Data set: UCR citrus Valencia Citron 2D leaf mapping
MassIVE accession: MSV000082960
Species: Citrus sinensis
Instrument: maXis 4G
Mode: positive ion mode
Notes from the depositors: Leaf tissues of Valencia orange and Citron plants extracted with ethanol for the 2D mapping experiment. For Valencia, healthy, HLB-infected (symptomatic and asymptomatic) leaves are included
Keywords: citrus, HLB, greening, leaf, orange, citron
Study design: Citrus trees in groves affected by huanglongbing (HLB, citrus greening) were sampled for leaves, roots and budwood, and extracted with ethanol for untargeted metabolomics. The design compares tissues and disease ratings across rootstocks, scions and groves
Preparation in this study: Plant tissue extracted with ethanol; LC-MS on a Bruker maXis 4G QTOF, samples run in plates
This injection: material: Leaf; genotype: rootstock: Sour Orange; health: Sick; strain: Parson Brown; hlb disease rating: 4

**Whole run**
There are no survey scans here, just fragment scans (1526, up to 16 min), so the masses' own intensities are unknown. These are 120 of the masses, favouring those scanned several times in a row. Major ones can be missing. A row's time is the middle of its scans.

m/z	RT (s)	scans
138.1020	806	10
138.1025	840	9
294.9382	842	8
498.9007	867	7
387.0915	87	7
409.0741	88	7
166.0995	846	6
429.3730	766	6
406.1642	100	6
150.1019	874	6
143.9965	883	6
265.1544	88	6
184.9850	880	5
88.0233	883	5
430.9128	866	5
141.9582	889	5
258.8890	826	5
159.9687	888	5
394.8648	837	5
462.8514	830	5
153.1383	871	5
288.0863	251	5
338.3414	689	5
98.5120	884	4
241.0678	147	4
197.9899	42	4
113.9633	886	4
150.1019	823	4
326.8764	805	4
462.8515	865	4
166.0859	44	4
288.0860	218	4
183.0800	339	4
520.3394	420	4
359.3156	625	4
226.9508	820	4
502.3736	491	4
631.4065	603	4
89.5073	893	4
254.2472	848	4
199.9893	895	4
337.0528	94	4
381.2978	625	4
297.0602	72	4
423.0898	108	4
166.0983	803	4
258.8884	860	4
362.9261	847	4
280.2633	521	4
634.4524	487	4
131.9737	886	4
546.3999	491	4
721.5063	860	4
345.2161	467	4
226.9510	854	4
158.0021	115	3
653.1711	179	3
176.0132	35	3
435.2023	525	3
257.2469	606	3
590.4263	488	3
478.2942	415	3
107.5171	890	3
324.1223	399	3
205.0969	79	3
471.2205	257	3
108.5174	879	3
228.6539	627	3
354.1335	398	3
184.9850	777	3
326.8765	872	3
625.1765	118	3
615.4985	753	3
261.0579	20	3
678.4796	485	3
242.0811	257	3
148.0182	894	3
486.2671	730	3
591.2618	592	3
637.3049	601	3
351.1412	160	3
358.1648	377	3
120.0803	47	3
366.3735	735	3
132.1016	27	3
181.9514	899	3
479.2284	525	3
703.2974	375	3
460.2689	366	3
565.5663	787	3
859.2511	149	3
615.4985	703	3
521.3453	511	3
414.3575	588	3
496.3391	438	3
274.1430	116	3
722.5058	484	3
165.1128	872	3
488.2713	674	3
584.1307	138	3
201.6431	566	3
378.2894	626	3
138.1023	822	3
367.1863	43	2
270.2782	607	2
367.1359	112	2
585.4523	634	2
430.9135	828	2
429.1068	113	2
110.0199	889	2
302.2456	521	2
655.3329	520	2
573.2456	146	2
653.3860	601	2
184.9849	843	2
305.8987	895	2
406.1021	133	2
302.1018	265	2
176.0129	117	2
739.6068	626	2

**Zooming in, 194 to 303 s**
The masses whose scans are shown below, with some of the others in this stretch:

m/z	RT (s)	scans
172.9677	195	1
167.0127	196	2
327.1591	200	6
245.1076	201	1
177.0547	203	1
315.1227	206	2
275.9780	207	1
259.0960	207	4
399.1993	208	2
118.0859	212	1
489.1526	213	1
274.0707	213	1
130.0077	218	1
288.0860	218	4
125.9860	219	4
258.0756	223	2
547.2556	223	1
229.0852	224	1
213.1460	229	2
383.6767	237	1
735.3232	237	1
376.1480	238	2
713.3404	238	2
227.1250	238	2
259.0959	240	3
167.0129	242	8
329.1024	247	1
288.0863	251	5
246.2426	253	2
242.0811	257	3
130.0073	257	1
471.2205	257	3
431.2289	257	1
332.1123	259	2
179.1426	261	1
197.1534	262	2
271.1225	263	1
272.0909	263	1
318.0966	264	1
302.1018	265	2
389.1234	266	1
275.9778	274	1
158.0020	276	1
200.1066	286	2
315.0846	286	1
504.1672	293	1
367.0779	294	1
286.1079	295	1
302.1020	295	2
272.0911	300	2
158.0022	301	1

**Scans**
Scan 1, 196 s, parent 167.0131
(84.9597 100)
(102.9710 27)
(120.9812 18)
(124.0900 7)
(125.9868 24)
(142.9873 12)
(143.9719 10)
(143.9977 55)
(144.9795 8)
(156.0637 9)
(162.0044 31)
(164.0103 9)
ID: Likely inorganic or metal-containing ion. Confidence 0.80.

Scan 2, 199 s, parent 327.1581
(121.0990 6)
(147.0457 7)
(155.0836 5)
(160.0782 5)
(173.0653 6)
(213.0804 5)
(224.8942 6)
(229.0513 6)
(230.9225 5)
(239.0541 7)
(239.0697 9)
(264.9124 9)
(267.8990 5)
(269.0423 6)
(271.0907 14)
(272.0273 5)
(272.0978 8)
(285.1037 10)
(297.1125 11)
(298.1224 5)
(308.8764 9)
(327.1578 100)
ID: Ion formula probably C20H23O4+.

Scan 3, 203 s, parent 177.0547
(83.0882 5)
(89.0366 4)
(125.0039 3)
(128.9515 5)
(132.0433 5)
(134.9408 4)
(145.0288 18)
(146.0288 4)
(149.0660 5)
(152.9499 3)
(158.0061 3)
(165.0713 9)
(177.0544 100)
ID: Ion formula probably C10H9O3+.

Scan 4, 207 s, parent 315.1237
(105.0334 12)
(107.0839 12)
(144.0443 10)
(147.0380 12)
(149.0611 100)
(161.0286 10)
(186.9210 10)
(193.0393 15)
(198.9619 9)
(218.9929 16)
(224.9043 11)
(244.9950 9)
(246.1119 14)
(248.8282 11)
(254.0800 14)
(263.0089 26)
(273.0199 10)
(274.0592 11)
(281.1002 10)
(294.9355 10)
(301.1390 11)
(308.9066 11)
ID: Ion formula probably C18H19O5+. Some main peaks are unassigned, so the spectrum may be mixed.

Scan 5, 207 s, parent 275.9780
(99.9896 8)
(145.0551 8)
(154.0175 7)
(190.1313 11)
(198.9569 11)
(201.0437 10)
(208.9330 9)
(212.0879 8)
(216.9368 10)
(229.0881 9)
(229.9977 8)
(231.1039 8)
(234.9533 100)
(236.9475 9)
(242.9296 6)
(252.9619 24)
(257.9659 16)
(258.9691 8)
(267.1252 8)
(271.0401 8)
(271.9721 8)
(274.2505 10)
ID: Likely inorganic or metal-containing ion. This scan alone may not settle the call. Confidence 0.78.

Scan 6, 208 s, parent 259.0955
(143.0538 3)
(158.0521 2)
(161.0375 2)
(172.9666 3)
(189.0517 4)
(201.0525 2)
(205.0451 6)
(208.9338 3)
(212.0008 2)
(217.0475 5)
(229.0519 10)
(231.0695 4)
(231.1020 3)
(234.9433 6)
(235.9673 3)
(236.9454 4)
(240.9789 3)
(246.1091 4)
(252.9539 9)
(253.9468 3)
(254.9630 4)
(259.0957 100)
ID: The ion is C15H15O4+. This scan alone may not settle the call.

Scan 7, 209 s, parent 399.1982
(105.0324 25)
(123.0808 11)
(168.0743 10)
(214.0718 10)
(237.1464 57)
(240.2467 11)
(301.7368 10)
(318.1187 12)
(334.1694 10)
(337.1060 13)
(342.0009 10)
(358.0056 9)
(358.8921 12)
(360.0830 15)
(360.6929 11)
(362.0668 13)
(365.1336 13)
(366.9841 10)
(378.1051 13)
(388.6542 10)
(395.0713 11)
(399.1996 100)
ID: The ion is C18H32NaO8+. This scan alone may not settle the call.

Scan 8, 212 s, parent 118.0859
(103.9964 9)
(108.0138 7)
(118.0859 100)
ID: The ion is C5H12NO2+. This scan alone may not settle the call.

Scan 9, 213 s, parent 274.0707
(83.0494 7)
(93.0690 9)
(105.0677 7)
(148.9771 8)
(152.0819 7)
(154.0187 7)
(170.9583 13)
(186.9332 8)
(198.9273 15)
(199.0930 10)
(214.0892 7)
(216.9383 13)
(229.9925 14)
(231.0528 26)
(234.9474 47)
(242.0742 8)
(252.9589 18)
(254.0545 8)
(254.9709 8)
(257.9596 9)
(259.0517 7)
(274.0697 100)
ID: Ion formula probably C14H12NO5+. This scan alone may not settle the call.

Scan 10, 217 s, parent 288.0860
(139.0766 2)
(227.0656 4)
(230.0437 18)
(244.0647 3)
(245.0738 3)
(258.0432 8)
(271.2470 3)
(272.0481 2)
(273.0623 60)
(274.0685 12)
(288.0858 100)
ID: C15H14NO5+; most likely C15H13NO5 as [M+H]+. No structure assigned. This scan alone may not settle the call. Confidence 0.76.
Chance of each structure for C15H13NO5 [M+H]+:
- Citrusinine II, COc1c(O)cc(O)c2c(=O)c3cccc(O)c3n(C)c12 (0.16)
- Grandisine III, COc1c(O)ccc2c(=O)c3c(O)cc(O)cc3n(C)c12 (0.04)
- none of these (0.80)
Assigned peaks:
- 230.0437: C12H8NO4+ (C3H6O lost)
- 288.0858: C15H14NO5+ (precursor)

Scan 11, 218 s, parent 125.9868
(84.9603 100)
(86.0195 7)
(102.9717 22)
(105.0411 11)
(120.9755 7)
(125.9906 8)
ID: Reads as calcium adduct ion (CaC3H4NO2+). This scan alone may not settle the call. Confidence 0.86.

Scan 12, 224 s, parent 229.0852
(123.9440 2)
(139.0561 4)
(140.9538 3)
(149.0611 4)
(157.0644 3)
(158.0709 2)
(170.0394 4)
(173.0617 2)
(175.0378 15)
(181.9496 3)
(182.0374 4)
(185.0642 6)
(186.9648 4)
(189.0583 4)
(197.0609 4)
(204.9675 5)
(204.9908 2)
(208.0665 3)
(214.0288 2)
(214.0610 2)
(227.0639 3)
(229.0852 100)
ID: Ion formula probably C14H13O3+.

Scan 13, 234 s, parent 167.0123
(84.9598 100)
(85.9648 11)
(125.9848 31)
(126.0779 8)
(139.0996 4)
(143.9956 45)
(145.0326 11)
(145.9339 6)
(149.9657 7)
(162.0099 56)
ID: Reads as calcium adduct ion (CaC5H7N2O2+). This scan alone may not settle the call. Confidence 0.82.

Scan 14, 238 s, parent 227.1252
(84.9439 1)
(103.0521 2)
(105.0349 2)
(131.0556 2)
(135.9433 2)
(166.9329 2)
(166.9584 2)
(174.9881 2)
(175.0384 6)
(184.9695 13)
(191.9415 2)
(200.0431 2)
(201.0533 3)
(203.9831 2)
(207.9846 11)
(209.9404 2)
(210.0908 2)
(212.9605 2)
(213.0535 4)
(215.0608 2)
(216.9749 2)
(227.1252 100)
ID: Ion formula probably C10H20NaO4+. This ion alone may not settle the call.

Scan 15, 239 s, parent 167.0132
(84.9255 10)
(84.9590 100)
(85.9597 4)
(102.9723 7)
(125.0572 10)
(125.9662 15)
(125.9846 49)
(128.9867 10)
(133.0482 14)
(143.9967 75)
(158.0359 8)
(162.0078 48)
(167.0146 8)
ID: Likely inorganic or metal-containing ion. Confidence 0.80.

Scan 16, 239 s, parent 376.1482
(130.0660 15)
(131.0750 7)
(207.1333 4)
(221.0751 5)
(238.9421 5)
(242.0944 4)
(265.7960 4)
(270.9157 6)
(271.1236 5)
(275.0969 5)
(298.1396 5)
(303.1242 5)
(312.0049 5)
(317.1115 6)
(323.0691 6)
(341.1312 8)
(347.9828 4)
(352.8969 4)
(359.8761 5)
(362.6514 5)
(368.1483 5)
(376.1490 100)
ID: Ion formula probably C22H22N3OS+. This scan alone may not settle the call.

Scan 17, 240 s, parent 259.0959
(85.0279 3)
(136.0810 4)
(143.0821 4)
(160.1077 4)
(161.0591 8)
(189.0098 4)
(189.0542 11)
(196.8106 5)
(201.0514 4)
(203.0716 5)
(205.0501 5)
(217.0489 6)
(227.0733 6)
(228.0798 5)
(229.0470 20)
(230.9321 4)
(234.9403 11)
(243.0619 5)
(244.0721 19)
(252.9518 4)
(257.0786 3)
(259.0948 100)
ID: The ion is C15H15O4+.

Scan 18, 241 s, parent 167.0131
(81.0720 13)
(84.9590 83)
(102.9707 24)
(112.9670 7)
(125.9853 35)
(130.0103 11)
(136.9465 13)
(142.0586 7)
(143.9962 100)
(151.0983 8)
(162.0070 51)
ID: Likely inorganic or metal-containing ion. Confidence 0.80.

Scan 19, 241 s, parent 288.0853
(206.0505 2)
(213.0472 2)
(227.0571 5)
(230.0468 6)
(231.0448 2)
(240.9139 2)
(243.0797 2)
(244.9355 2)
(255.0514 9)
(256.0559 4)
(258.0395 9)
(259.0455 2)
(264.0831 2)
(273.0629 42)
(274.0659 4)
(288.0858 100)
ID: C15H14NO5+; most likely C15H13NO5 as [M+H]+. No structure assigned. Confidence 0.94.
Chance of each structure for C15H13NO5 [M+H]+:
- Citrusinine II, COc1c(O)cc(O)c2c(=O)c3cccc(O)c3n(C)c12 (0.24)
- COc1c(O)cc(OC)c2c(=O)c3cccc(O)c3[nH]c12 (in silico) (0.05)
- none of these (0.71)
Assigned peaks:
- 258.0395: C13H8NO5+ (C2H6 lost)
- 288.0858: C15H14NO5+ (precursor)

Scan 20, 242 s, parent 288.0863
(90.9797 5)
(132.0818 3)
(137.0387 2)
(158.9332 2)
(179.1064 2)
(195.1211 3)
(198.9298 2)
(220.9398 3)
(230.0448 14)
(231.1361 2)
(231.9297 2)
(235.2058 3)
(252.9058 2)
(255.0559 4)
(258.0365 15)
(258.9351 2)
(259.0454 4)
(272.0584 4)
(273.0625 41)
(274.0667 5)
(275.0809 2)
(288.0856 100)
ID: C15H14NO5+; most likely C15H13NO5 as [M+H]+. No structure assigned. This scan alone may not settle the call. Confidence 0.93.
Chance of each structure for C15H13NO5 [M+H]+:
- Citrusinine II, COc1c(O)cc(O)c2c(=O)c3cccc(O)c3n(C)c12 (0.22)
- COc1c(O)cc(OC)c2c(=O)c3cccc(O)c3[nH]c12 (in silico) (0.04)
- none of these (0.74)
Assigned peaks:
- 132.0818: C9H10N+ (C6H4O5 lost)
- 230.0448: C12H8NO4+ (C3H6O lost)
- 288.0856: C15H14NO5+ (precursor)

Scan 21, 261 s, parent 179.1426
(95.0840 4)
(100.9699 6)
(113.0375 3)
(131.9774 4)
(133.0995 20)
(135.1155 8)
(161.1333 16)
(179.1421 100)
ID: The ion is C12H19O+. Confidence 0.96.
Assigned peaks:
- 95.0840: C7H11+ (C5H8O lost)
- 133.0995: C10H13+ (C2H6O lost)
- 135.1155: C10H15+ (C2H4O lost)
- 161.1333: C12H17+ (H2O lost)
- 179.1421: C12H19O+ (precursor)

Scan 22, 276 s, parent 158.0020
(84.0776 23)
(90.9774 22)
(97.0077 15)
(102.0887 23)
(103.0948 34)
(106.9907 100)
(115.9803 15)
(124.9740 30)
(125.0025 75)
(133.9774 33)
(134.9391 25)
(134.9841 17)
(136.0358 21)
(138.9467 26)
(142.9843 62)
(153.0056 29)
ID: Likely inorganic or metal-containing ion. This scan alone may not settle the call. Confidence 0.77.

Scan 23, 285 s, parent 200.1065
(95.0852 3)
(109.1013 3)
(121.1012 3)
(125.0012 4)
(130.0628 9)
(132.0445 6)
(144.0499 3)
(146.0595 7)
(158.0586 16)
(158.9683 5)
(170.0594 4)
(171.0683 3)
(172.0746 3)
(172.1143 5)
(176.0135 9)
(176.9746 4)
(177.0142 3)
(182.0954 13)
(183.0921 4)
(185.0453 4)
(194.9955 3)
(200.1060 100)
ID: C13H14NO+; most likely C13H13NO as [M+H]+. No structure assigned.

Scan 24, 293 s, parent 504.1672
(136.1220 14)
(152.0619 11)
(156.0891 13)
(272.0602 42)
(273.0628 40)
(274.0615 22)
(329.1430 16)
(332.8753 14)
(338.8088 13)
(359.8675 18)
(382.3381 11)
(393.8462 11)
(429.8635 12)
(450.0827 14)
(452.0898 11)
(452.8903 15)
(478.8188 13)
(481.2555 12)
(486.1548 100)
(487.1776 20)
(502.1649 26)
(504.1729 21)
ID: Precursor loses H2O to 486.1548. No confident formula. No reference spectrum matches.

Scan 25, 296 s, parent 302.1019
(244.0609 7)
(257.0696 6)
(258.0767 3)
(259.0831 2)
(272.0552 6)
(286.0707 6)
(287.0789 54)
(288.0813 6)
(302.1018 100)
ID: C16H16NO5+; most likely C16H15NO5 as [M+H]+. No structure assigned. Confidence 0.99.
Chance of each structure for C16H15NO5 [M+H]+:
- Citpressine I, COc1cc(O)c2c(=O)c3ccc(O)c(OC)c3n(C)c2c1 (0.32)
- grandisine I, COc1cc(O)c2c(=O)c3ccc(OC)c(O)c3n(C)c2c1 (0.09)
- none of these (0.59)
Assigned peaks:
- 244.0609: C13H10NO4+ (C3H6O lost)
- 258.0767: C14H12NO4+ (C2H4O lost)
- 272.0552: C14H10NO5+ (C2H6 lost)
- 286.0707: C15H12NO5+ (CH4 lost)
- 302.1018: C16H16NO5+ (precursor)

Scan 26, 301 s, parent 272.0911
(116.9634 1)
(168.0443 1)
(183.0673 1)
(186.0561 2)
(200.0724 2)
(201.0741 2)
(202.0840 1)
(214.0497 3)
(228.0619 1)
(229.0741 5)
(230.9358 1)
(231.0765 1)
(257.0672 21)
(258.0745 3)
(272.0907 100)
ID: C15H14NO4+; most likely C15H13NO4 as [M+H]+. No structure assigned. Confidence 0.95.
Chance of each structure for C15H13NO4 [M+H]+:
- 6,8-dimethoxy-3-methyl-9H-carbazole-1,4-dione, COc1cc(OC)c2[nH]c3c(c2c1)C(=O)C(C)=CC3=O (0.10)
- 5,7-dimethoxy-3-methyl-9H-carbazole-1,4-dione, COc1cc(OC)c2c3c([nH]c2c1)C(=O)C=C(C)C3=O (0.07)
- 3,6-dimethoxy-2-methyl-9H-carbazole-1,4-dione, COC1=C(C)C(=O)c2[nH]c3ccc(OC)cc3c2C1=O (0.04)
- 8-hydroxy-3,7-dimethoxy-4-methylindeno[1,2-b]pyridin-5-one, COc1cc2c(cc1O)-c1ncc(OC)c(C)c1C2=O (0.03)
- none of these (0.76)
Assigned peaks:
- 168.0443: C11H6NO+ (C4H8O3 lost)
- 186.0561: C11H8NO2+ (C4H6O2 lost)
- 214.0497: C12H8NO3+ (C3H6O lost)
- 258.0745: C14H12NO4+ (CH2 lost)
- 272.0907: C15H14NO4+ (precursor)

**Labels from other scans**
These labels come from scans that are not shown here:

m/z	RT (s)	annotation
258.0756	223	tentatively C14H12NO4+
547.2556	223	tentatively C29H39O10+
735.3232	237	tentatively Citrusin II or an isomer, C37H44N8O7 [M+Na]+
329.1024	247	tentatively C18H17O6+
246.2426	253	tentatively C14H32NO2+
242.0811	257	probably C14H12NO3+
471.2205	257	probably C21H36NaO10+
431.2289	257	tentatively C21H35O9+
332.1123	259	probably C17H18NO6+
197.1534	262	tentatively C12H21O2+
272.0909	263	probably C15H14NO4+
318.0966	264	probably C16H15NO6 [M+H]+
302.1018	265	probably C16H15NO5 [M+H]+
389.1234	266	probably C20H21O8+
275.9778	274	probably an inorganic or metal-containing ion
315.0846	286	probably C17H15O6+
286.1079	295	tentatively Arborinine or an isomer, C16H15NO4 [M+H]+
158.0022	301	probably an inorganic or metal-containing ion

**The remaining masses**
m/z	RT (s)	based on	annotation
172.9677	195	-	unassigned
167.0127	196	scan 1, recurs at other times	probably an inorganic or metal-containing ion (perhaps background, or a peak's tail)
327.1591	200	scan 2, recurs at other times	tentatively C20H23O4+ (perhaps background, or a peak's tail)
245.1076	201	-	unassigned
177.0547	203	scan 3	tentatively C10H9O3+
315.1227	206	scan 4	tentatively C18H19O5+ (the spectrum may be mixed)
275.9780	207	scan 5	probably an inorganic or metal-containing ion
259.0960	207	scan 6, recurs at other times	probably C15H15O4+ (perhaps background, or a peak's tail)
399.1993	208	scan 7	probably C18H32NaO8+
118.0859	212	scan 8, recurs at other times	probably C5H12NO2+ (perhaps background, or a peak's tail)
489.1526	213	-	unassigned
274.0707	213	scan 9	tentatively C14H12NO5+
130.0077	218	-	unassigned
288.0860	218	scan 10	probably C15H13NO5 [M+H]+
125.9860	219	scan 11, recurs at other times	probably a calcium adduct ion (perhaps background, or a peak's tail)
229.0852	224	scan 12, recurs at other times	tentatively C14H13O3+ (perhaps background, or a peak's tail)
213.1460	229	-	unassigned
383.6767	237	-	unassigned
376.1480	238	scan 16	tentatively C22H22N3OS+
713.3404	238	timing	probably [M+H]+ of the molecule that gives 735.3232 (tentatively Citrusin II or an isomer)
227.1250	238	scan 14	tentatively C10H20NaO4+
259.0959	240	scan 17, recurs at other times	probably C15H15O4+ (perhaps background, or a peak's tail)
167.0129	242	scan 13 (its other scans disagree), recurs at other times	probably a calcium adduct ion (perhaps background, or a peak's tail)
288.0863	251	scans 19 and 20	probably C15H13NO5 [M+H]+
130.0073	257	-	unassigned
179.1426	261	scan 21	C12H19O+
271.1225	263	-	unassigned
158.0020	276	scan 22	probably an inorganic or metal-containing ion
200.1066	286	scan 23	probably C13H13NO [M+H]+
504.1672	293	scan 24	unassigned
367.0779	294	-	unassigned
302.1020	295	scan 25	probably C16H15NO5 [M+H]+
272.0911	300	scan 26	probably C15H13NO4 [M+H]+

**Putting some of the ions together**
- At 237 s, 2 masses probably come from one molecule, tentatively Citrusin II or an isomer (C37H44N8O7): 735.3232 [M+Na]+ and 713.3404 [M+H]+.